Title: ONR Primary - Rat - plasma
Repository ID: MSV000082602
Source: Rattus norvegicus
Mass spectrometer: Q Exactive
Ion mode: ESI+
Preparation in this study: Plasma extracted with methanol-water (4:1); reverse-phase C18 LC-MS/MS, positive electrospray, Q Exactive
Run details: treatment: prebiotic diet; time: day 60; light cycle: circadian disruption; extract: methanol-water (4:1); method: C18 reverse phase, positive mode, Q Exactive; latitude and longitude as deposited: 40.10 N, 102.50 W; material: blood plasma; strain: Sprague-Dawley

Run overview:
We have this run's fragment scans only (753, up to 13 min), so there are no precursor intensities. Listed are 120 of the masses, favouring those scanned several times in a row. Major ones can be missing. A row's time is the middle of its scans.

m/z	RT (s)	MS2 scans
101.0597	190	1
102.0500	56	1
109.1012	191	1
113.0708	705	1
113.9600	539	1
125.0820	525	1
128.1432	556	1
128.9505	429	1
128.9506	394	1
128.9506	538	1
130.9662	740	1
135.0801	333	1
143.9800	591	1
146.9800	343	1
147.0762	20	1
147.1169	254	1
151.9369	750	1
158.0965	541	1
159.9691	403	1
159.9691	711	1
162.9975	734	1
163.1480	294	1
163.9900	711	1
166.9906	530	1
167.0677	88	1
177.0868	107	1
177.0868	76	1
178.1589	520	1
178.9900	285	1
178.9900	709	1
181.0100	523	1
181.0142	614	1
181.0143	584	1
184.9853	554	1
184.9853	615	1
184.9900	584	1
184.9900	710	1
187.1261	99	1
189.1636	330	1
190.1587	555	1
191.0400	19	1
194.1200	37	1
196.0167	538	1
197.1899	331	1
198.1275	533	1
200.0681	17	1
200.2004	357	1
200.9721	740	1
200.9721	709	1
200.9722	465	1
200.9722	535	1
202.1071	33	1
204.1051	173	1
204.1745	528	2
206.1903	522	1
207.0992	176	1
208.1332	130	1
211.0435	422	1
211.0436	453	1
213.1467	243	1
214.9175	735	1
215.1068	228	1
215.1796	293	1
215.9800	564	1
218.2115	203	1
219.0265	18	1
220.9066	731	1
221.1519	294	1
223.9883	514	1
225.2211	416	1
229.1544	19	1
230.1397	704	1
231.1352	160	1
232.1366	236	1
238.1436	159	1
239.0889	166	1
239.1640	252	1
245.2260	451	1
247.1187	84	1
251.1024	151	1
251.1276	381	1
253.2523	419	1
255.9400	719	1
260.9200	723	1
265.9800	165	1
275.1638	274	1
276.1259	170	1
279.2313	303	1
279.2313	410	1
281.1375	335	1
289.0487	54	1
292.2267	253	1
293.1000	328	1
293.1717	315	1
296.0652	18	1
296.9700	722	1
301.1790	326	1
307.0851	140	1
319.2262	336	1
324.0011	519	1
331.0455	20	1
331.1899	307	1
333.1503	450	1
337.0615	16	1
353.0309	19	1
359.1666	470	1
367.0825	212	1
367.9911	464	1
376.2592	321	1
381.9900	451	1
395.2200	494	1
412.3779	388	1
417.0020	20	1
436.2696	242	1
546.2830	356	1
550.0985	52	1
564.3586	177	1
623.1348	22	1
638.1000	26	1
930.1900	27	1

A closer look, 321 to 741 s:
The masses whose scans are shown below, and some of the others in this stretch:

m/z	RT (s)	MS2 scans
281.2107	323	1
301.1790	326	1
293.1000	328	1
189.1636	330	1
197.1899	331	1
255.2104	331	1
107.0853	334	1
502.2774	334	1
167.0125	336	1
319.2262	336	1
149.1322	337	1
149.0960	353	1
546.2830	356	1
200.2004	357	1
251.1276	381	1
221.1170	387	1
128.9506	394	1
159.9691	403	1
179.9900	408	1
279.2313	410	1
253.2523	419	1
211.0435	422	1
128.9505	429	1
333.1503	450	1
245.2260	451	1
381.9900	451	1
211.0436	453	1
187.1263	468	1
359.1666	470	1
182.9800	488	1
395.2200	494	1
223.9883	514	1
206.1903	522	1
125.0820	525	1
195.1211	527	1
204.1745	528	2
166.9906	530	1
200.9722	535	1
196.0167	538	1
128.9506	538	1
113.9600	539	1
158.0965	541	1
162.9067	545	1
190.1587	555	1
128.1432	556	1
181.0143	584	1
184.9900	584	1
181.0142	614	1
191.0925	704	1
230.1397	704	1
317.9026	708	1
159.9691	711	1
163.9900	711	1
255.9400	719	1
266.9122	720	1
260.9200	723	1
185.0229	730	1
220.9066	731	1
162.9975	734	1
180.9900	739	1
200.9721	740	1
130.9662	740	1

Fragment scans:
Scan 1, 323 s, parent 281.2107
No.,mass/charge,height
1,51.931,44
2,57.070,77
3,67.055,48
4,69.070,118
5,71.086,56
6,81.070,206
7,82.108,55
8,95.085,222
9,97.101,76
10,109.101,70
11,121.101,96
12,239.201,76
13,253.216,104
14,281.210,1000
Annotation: Assigned ions: 95.085 C7H11+, 81.070 C6H9+. The ion is C17H29O3+. Estimated probability 0.99.

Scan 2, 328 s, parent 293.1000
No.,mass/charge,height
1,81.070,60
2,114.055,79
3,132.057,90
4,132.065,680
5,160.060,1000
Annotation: By mass alone: 160.060 C6H10NO4+, 132.065 C5H10NO3+, 114.055 C5H8NO2+, 81.070 C6H9+. No formula scored well. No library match.

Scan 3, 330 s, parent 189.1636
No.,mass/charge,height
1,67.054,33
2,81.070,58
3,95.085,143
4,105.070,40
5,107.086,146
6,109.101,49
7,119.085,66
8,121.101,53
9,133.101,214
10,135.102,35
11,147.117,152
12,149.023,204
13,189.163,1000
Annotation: The ion is C14H21+. Estimated probability 1.00.

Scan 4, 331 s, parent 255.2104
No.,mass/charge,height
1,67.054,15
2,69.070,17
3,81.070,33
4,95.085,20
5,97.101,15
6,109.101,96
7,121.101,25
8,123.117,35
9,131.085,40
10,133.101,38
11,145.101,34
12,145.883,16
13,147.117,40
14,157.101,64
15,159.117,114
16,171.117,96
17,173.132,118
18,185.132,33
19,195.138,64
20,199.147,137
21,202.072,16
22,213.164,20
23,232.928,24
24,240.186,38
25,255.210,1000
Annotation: Peaks explained: 199.147 C15H19+, 173.132 C13H17+. The ion is C19H27+. Estimated probability 1.00.

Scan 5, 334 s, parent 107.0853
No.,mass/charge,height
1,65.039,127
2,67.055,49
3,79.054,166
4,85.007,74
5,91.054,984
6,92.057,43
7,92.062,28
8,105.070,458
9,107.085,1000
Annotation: Assigned ions: 91.054 C7H7+, 79.054 C6H7+, 65.039 C5H5+. The ion is C8H11+. Estimated probability 1.00.

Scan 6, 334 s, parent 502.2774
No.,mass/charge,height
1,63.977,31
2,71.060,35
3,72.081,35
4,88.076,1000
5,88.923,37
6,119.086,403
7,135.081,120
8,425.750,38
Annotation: By mass alone: 135.081 C9H11O+, 119.086 C9H11+, 88.076 C4H10NO+. No formula scored well. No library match.

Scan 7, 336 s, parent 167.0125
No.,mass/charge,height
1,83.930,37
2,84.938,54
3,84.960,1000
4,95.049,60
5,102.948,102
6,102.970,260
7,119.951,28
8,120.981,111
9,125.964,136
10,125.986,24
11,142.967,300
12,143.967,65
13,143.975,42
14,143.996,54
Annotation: Reads as inorganic or metal-containing ion. Estimated probability 0.80.

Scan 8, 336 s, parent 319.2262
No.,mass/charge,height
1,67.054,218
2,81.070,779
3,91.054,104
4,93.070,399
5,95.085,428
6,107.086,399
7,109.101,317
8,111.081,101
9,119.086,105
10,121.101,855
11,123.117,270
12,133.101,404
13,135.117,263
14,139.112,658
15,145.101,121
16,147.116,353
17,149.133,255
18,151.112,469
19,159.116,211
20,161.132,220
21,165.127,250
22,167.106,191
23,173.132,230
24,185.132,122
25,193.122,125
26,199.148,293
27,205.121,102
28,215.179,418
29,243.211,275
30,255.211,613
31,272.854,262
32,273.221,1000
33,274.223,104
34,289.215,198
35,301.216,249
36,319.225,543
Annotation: Assigned ions: 273.221 C19H29O+, 255.211 C19H27+, 151.112 C10H15O+, 139.112 C9H15O+, 121.101 C9H13+, 81.070 C6H9+. The ion is C20H31O3+. Estimated probability 1.00. Likely class: Prenol lipids.

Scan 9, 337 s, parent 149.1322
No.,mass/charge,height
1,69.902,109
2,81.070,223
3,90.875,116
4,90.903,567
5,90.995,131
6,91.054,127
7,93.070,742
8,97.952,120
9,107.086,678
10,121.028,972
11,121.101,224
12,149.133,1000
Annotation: Precursor loses C2H4 to 121.101, C3H6 to 107.086, C4H8 to 93.070, C5H8 to 81.070. Peaks explained: 121.101 C9H13+, 107.086 C8H11+, 93.070 C7H9+. The ion is C11H17+.

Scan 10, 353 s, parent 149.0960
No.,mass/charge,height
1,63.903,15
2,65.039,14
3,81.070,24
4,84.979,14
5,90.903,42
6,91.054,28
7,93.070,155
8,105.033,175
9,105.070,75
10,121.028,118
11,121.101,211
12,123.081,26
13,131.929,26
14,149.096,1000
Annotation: Peaks explained: 121.101 C9H13+, 105.033 C7H5O+. The ion is C10H13O+. Estimated probability 1.00.

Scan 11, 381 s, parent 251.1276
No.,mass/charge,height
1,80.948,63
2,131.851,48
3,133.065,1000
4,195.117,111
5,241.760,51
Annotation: Ion C14H19O4+, likely [M+H]+ of C14H18O4; structure open. Estimated probability 0.77.
Chance of each structure for C14H18O4 [M+H]+: Cinoxate, CCOCCOC(=O)C=Cc1ccc(OC)cc1 (0.27); none of these (0.73)

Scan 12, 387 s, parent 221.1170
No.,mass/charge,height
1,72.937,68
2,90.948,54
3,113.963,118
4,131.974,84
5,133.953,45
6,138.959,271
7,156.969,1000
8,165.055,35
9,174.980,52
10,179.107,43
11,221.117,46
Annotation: Ion C13H17O3+, likely [M+H]+ of C13H16O3; structure open. Some main peaks are unassigned, so the spectrum may be mixed.

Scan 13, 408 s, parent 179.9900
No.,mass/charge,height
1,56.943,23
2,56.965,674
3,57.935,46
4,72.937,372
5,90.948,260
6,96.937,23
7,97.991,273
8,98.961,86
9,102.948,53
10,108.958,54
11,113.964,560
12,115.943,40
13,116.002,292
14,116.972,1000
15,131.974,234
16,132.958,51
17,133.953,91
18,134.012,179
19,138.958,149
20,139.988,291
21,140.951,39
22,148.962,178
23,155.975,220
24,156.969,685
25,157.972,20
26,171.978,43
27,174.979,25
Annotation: Reads as inorganic or metal-containing ion. Estimated probability 0.80.

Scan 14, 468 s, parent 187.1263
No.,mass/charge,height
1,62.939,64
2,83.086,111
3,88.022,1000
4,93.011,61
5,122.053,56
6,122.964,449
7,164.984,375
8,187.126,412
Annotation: Ion C9H19N2S+, likely [M+H]+ of C9H18N2S; structure open. This scan alone may not settle the call. Estimated probability 0.78.
Chance of each structure for C9H18N2S [M+H]+: 3-cyclohexyl-1,1-dimethylthiourea, CN(C)C(=S)NC1CCCCC1 (0.44); none of these (0.56)

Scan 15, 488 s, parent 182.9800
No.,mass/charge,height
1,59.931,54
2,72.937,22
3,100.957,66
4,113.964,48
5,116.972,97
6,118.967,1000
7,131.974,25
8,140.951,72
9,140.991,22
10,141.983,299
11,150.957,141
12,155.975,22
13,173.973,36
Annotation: Reads as inorganic or metal-containing ion. Estimated probability 0.80.

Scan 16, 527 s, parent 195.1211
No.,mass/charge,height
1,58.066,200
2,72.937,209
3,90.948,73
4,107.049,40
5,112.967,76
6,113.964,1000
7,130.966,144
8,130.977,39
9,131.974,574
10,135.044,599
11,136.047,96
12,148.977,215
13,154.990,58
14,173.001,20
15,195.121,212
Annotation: Best ion formula, uncertain: C11H16NO2+. What was isolated is the M+1 isotope of that ion.

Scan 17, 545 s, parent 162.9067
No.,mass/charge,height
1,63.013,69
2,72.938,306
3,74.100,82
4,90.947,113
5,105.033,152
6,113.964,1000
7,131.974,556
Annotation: Reads as inorganic or metal-containing ion. Estimated probability 0.80.

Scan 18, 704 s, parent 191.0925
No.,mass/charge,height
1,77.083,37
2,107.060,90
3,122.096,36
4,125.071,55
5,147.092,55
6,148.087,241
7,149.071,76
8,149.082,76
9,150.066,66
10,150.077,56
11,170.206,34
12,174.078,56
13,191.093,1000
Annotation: Precursor loses C2H2O to 149.082, HNCO to 148.087. Peaks explained: 149.082 C7H9N4+, 149.071 C8H9N2O+, 148.087 C8H10N3+, 107.060 C6H7N2+. Ion C9H11N4O+, likely [M+H]+ of C9H10N4O; structure open. Estimated probability 0.71.

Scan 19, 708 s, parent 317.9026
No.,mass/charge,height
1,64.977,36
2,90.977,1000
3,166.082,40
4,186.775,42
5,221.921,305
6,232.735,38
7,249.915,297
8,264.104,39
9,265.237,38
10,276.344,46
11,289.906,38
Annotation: Reads as inorganic or metal-containing ion. Estimated probability 0.80.

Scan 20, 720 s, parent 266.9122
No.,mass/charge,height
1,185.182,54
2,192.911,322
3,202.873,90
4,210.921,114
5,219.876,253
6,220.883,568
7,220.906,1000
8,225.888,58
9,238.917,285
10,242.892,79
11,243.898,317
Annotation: Precursor loses CO to 238.917, CH2O2 to 220.906. No formula scored well. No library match.

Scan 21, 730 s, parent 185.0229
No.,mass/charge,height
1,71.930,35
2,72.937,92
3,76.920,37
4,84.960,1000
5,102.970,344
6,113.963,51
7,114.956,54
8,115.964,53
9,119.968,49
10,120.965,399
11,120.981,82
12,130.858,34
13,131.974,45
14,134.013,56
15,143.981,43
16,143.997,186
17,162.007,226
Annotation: Probably not a sample metabolite as such: calcium adduct ion, CaC5H9N2O3+. Estimated probability 0.93.

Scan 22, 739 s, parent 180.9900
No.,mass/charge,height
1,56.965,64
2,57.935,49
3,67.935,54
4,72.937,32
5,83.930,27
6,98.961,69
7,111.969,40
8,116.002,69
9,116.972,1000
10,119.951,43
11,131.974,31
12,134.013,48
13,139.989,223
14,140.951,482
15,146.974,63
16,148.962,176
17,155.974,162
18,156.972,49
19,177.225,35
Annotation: Reads as inorganic or metal-containing ion. Estimated probability 0.80.

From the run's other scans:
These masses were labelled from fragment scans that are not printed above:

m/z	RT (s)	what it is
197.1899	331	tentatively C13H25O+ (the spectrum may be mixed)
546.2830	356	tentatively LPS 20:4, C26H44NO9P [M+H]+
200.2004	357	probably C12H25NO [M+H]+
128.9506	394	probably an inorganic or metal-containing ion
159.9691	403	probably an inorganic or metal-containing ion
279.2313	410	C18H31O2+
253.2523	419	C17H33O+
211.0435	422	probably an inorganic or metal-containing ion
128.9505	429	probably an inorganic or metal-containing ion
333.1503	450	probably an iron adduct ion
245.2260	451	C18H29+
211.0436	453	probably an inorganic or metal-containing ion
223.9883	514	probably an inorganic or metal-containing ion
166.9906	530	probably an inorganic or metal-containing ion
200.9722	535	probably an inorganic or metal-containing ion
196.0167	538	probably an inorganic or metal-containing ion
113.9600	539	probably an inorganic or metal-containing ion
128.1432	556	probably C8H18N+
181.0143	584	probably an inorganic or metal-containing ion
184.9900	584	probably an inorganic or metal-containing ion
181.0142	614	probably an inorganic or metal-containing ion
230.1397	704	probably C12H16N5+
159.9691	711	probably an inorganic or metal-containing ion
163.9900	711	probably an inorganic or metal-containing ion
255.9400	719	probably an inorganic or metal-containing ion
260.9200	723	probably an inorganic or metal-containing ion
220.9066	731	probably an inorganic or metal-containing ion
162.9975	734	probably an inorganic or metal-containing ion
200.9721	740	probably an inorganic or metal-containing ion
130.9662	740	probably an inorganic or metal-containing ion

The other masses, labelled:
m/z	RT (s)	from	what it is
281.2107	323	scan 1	C17H29O3+
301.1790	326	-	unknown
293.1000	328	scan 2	unknown
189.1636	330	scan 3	C14H21+
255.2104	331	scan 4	C19H27+
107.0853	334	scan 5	C8H11+
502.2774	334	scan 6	unknown
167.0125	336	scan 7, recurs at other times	probably an inorganic or metal-containing ion (perhaps background, or a peak's tail)
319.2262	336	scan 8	C20H31O3+
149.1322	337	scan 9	probably C11H17+
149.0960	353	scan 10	C10H13O+
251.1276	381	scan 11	probably C14H18O4 [M+H]+
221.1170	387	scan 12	probably C13H16O3 [M+H]+ (the spectrum may be mixed)
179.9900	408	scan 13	probably an inorganic or metal-containing ion
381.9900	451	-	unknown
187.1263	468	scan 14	probably C9H18N2S [M+H]+
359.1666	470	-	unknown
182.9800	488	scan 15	probably an inorganic or metal-containing ion
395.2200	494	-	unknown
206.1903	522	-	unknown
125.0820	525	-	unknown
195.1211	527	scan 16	perhaps an isotope peak of C11H16NO2+
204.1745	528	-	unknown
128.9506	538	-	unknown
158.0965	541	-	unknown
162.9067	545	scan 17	probably an inorganic or metal-containing ion
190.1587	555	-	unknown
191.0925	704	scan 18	probably C9H10N4O [M+H]+
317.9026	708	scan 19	probably an inorganic or metal-containing ion
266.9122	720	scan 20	unknown
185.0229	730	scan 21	probably a calcium adduct ion
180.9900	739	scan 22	probably an inorganic or metal-containing ion